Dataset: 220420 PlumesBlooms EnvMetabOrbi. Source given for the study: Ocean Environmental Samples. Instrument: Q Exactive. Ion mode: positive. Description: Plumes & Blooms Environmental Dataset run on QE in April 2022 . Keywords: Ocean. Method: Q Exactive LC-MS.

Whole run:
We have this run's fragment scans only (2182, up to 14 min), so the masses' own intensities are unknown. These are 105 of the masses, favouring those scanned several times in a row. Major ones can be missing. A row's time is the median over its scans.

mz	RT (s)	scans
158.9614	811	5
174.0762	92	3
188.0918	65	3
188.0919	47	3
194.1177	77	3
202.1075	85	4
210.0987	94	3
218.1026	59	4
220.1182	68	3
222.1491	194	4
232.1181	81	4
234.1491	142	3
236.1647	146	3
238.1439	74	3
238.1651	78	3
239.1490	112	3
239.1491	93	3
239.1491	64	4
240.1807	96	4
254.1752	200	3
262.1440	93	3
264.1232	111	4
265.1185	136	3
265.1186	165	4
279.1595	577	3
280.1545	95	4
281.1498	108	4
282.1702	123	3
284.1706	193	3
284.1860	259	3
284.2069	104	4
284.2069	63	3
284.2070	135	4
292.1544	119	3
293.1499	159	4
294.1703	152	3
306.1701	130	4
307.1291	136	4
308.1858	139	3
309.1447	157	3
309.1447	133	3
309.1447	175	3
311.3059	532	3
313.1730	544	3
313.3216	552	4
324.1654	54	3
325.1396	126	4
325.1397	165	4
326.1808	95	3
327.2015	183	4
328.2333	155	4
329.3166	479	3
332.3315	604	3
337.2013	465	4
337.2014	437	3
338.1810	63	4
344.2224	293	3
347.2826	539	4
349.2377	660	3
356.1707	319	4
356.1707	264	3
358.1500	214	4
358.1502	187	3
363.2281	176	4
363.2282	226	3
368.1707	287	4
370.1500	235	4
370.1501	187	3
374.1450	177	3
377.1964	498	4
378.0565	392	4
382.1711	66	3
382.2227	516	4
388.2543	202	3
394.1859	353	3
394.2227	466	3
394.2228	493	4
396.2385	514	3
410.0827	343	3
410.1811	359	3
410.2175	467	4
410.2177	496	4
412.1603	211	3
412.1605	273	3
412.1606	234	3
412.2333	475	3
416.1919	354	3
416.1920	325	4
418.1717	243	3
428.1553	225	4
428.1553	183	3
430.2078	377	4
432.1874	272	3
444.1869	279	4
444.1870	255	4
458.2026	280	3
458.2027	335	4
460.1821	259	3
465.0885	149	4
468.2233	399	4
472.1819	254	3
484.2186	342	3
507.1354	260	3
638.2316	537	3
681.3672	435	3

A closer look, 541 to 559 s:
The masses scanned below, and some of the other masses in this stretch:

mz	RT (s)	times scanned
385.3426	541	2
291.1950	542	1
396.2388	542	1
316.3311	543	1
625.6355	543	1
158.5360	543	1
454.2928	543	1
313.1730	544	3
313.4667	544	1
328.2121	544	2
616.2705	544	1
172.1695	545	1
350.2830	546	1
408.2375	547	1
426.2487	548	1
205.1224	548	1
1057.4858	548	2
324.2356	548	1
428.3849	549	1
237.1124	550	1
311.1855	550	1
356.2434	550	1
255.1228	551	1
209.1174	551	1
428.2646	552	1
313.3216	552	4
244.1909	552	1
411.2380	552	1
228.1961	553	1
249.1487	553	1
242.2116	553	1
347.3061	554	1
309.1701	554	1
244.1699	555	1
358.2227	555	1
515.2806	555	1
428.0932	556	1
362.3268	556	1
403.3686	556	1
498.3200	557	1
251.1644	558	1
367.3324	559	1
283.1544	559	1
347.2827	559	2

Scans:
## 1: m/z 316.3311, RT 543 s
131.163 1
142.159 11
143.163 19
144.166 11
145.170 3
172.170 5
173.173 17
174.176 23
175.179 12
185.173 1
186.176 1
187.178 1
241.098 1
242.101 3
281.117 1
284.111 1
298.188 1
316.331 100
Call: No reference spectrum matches. Formula: undetermined. By mass alone: 172.170 C10H22NO+, 142.159 C9H20N+.

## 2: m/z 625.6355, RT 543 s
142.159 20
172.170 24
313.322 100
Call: Ion formula probably C38H81N4O2+. (p = 0.69).
Peak assignments: 313.322 = C19H41N2O+; 172.170 = C10H22NO+; 142.159 = C9H20N+

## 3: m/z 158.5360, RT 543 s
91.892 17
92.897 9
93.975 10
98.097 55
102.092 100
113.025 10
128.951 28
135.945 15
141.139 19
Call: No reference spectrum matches. Formula: undetermined.

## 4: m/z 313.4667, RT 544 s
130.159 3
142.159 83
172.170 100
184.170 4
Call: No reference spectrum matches. Formula: undetermined.

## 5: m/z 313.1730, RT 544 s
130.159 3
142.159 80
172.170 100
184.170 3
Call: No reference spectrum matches. Formula: undetermined. By mass alone: 172.170 C10H22NO+, 142.159 C9H20N+.

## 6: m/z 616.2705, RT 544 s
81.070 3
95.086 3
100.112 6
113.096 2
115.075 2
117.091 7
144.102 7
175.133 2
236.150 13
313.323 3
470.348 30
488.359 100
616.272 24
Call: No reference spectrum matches. Formula: undetermined. By mass alone: 144.102 C7H14NO2+, 117.091 C6H13O2+, 100.112 C6H14N+.

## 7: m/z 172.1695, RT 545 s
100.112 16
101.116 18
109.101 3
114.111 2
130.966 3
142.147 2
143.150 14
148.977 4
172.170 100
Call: Ion formula probably C10H22NO+. Possibly formed in the source.

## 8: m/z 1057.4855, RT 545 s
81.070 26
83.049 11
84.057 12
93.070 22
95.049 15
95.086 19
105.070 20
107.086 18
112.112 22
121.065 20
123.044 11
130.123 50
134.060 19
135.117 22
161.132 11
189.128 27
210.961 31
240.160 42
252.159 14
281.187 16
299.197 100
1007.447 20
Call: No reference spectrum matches. Formula: undetermined. By mass alone: 161.132 C12H17+, 135.117 C10H15+, 130.123 C7H16NO+, 123.044 C7H7O2+, 121.065 C8H9O+, 112.112 C7H14N+, 107.086 C8H11+, 105.070 C8H9+, 95.086 C7H11+, 95.049 C6H7O+, 93.070 C7H9+, 83.049 C5H7O+, 81.070 C6H9+.

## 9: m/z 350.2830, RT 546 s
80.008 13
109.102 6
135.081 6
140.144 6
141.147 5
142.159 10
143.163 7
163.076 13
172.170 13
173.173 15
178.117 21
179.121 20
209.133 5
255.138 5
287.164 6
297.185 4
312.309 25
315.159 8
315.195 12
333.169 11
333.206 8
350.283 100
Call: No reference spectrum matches. Formula: undetermined. By mass alone: 172.170 C10H22NO+, 142.159 C9H20N+, 140.144 C9H18N+, 135.081 C9H11O+, 109.102 C8H13+.

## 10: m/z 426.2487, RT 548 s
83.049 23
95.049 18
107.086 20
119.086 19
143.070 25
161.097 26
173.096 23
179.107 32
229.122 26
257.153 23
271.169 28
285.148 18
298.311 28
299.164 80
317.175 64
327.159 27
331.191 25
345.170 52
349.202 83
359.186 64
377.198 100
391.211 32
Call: Likely formula C22H32O7 ([M+NH4]+, ion C22H36NO7+). (p = 0.94).
Peak assignments: 391.211 = C22H31O6+ (H2O + NH3 lost); 359.186 = C21H27O5+; 349.202 = C20H29O5+ (C2H7NO2 lost); 345.170 = C20H25O5+; 331.191 = C20H27O4+; 327.159 = C20H23O4+; 317.175 = C19H25O4+; 299.164 = C19H23O3+; 229.122 = C15H17O2+; 179.107 = C11H15O2+; 173.096 = C12H13O+; 161.097 = C11H13O+; 143.070 = C7H11O3+; 119.086 = C9H11+; 107.086 = C8H11+; 95.049 = C6H7O+; 83.049 = C5H7O+

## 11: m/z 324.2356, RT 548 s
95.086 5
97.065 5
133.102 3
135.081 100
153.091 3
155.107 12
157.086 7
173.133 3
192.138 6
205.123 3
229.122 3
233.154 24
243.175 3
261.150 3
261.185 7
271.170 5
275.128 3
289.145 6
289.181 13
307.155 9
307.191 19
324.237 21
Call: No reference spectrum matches. Formula: undetermined. By mass alone: 135.081 C9H11O+.

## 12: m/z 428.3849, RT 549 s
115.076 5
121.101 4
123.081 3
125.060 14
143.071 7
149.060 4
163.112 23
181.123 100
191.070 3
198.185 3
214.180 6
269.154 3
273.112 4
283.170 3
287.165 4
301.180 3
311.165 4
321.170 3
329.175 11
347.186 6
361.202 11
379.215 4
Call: Ion formula probably C24H50N3O3+. This scan alone may not settle the call. (p = 0.71).
Peak assignments: 214.180 = C12H24NO2+; 181.123 = C11H17O2+; 163.112 = C11H15O+; 149.060 = C9H9O2+; 143.071 = C7H11O3+; 125.060 = C7H9O2+; 115.076 = C6H11O2+

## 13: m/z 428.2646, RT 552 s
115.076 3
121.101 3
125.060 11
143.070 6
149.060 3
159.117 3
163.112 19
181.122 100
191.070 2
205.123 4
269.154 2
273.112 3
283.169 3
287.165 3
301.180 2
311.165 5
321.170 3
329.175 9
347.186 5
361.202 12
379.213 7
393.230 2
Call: Likely formula C22H34O7 ([M+NH4]+, ion C22H38NO7+). (p = 0.88).
Peak assignments: 379.213 = C21H31O6+; 361.202 = C21H29O5+; 347.186 = C20H27O5+; 329.175 = C20H25O4+; 311.165 = C20H23O3+; 181.122 = C11H17O2+; 163.112 = C11H15O+; 143.070 = C7H11O3+; 125.060 = C7H9O2+

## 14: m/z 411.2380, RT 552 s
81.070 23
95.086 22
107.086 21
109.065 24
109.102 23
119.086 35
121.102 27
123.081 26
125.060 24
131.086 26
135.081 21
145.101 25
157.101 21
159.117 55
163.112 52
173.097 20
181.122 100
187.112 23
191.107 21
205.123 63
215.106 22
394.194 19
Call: Likely formula C22H34O7 ([M+H]+, ion C22H35O7+). (p = 0.85).
Peak assignments: 215.106 = C14H15O2+; 205.123 = C13H17O2+; 191.107 = C12H15O2+; 187.112 = C13H15O+; 181.122 = C11H17O2+; 173.097 = C12H13O+; 163.112 = C11H15O+; 159.117 = C12H15+; 157.101 = C12H13+; 145.101 = C11H13+; 135.081 = C9H11O+; 131.086 = C10H11+; 125.060 = C7H9O2+; 123.081 = C8H11O+; 121.102 = C9H13+; 119.086 = C9H11+; 109.102 = C8H13+; 109.065 = C7H9O+; 107.086 = C8H11+; 95.086 = C7H11+; 81.070 = C6H9+

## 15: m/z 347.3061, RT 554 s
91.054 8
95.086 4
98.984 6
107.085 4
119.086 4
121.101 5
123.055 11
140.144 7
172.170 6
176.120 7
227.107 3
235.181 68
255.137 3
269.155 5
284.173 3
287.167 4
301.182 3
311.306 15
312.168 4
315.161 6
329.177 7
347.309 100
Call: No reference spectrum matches. Tentative formulas, best first: C22H39N2O+ 0.35. By mass alone: 172.170 C10H22NO+, 140.144 C9H18N+, 123.055 C6H7N2O+, 121.101 C9H13+, 119.086 C9H11+, 107.085 C8H11+, 95.086 C7H11+, 91.054 C7H7+.

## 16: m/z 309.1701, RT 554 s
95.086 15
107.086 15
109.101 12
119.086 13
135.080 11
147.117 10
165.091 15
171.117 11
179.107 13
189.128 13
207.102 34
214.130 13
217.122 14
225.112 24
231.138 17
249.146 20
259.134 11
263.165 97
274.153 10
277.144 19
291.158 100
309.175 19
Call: Ion formula probably C17H25O5+. This scan alone may not settle the call. (p = 0.77).
Peak assignments: 277.144 = C16H21O4+ (CH4O lost); 263.165 = C16H23O3+ (CH2O2 lost); 259.134 = C16H19O3+; 231.138 = C15H19O2+ (C2H6O3 lost); 225.112 = C12H17O4+ (C5H8O lost); 217.122 = C14H17O2+ (C3H8O3 lost); 207.102 = C12H15O3+; 189.128 = C13H17O+; 179.107 = C11H15O2+; 171.117 = C13H15+; 165.091 = C10H13O2+; 147.117 = C11H15+; 135.080 = C9H11O+; 119.086 = C9H11+; 109.101 = C8H13+; 107.086 = C8H11+; 95.086 = C7H11+

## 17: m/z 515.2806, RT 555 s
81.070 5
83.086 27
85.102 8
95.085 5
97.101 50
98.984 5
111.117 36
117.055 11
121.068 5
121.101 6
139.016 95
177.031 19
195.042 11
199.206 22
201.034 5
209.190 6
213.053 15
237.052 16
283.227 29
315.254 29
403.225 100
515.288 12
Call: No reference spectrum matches. Tentative formulas, best first: C28H44NaO5S+ 0.12. By mass alone: 121.101 C9H13+, 117.055 C5H9O3+, 111.117 C8H15+, 97.101 C7H13+, 95.085 C7H11+, 85.102 C6H13+, 83.086 C6H11+.

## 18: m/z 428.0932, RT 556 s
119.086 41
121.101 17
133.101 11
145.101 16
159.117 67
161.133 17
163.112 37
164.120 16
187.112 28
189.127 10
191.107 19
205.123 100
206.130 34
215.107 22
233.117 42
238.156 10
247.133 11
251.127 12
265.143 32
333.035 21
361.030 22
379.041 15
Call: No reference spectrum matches. Formula: undetermined. By mass alone: 163.112 C11H15O+, 161.133 C12H17+, 159.117 C12H15+, 145.101 C11H13+, 133.101 C10H13+, 121.101 C9H13+, 119.086 C9H11+.

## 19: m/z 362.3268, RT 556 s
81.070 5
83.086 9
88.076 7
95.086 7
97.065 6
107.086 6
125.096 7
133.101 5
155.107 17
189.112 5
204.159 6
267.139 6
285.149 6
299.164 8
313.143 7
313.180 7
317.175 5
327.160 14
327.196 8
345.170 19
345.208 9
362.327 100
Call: Ion formula probably C20H44NO4+. This ion alone may not settle the call.

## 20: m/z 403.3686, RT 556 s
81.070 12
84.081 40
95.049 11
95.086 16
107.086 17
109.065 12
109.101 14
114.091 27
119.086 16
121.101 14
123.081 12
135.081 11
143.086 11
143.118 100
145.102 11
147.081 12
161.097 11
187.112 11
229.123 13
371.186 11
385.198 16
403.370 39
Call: Likely formula C26H46N2O ([M+H]+, ion C26H47N2O+). (p = 0.90). Likely class: Prenol lipids. This scan alone may not settle the call.
Peak assignments: 403.370 = C26H47N2O+ precursor; 187.112 = C13H15O+; 161.097 = C11H13O+; 147.081 = C10H11O+; 145.102 = C11H13+; 143.118 = C7H15N2O+; 143.086 = C11H11+; 135.081 = C9H11O+; 123.081 = C8H11O+; 121.101 = C9H13+; 119.086 = C9H11+; 114.091 = C6H12NO+; 109.101 = C8H13+; 109.065 = C7H9O+; 107.086 = C8H11+; 95.086 = C7H11+; 95.049 = C6H7O+; 84.081 = C5H10N+; 81.070 = C6H9+
Ranked candidates for C26H46N2O [M+H]+: CC(=O)NCCCCNCC=C(C)CCC=C(C)CCC=C(C)CCC=C(C)C (in silico) (0.09); C=C1CCC2C(C)(C)CCCC2(C)C1CCC(C)=CCNCCCCNC(C)=O (in silico) (0.03); none of these (0.88)

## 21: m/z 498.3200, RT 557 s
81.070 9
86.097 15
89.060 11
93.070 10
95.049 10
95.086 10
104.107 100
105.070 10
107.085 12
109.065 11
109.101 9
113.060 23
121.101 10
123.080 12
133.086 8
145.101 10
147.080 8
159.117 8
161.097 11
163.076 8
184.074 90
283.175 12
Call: Likely formula C23H48NO8P ([M+H]+, ion C23H49NO8P+). This scan alone may not settle the call. (p = 0.91).
Peak assignments: 184.074 = C5H15NO4P+; 163.076 = C10H11O2+; 161.097 = C11H13O+; 159.117 = C12H15+; 147.080 = C10H11O+; 145.101 = C11H13+; 133.086 = C6H13O3+; 123.080 = C8H11O+; 121.101 = C9H13+; 113.060 = C6H9O2+; 109.101 = C8H13+; 109.065 = C7H9O+; 107.085 = C8H11+; 105.070 = C8H9+; 104.107 = C5H14NO+; 95.086 = C7H11+; 95.049 = C6H7O+; 93.070 = C7H9+; 89.060 = C4H9O2+; 86.097 = C5H12N+; 81.070 = C6H9+

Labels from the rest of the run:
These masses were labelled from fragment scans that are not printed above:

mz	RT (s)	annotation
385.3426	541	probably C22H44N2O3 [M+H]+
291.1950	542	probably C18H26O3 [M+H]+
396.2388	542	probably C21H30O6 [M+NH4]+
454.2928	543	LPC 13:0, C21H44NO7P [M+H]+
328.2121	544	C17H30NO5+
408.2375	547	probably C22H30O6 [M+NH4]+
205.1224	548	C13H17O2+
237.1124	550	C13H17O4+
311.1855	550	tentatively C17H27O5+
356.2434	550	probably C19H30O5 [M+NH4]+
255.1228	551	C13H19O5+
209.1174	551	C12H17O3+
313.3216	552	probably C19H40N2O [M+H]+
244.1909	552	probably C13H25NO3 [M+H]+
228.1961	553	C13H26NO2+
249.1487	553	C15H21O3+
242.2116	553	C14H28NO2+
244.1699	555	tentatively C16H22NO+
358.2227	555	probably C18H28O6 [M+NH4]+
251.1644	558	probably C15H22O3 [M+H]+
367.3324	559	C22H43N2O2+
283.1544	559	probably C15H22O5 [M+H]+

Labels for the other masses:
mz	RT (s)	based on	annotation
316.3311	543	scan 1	no label
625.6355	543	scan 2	tentatively C38H81N4O2+
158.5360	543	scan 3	no label
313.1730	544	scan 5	no label
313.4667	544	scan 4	no label
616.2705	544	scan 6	no label
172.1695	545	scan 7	tentatively C10H22NO+
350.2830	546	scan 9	no label
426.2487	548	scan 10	probably C22H32O7 [M+NH4]+
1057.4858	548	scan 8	no label
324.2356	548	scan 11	no label
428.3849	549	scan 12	tentatively C24H50N3O3+
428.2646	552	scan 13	probably C22H34O7 [M+NH4]+
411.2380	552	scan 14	probably C22H34O7 [M+H]+
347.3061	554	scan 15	no label
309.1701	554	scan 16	tentatively C17H25O5+
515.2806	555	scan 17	no label
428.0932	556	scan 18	no label
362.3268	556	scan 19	tentatively C20H44NO4+
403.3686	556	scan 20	probably C26H46N2O [M+H]+
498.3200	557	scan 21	probably C23H48NO8P [M+H]+
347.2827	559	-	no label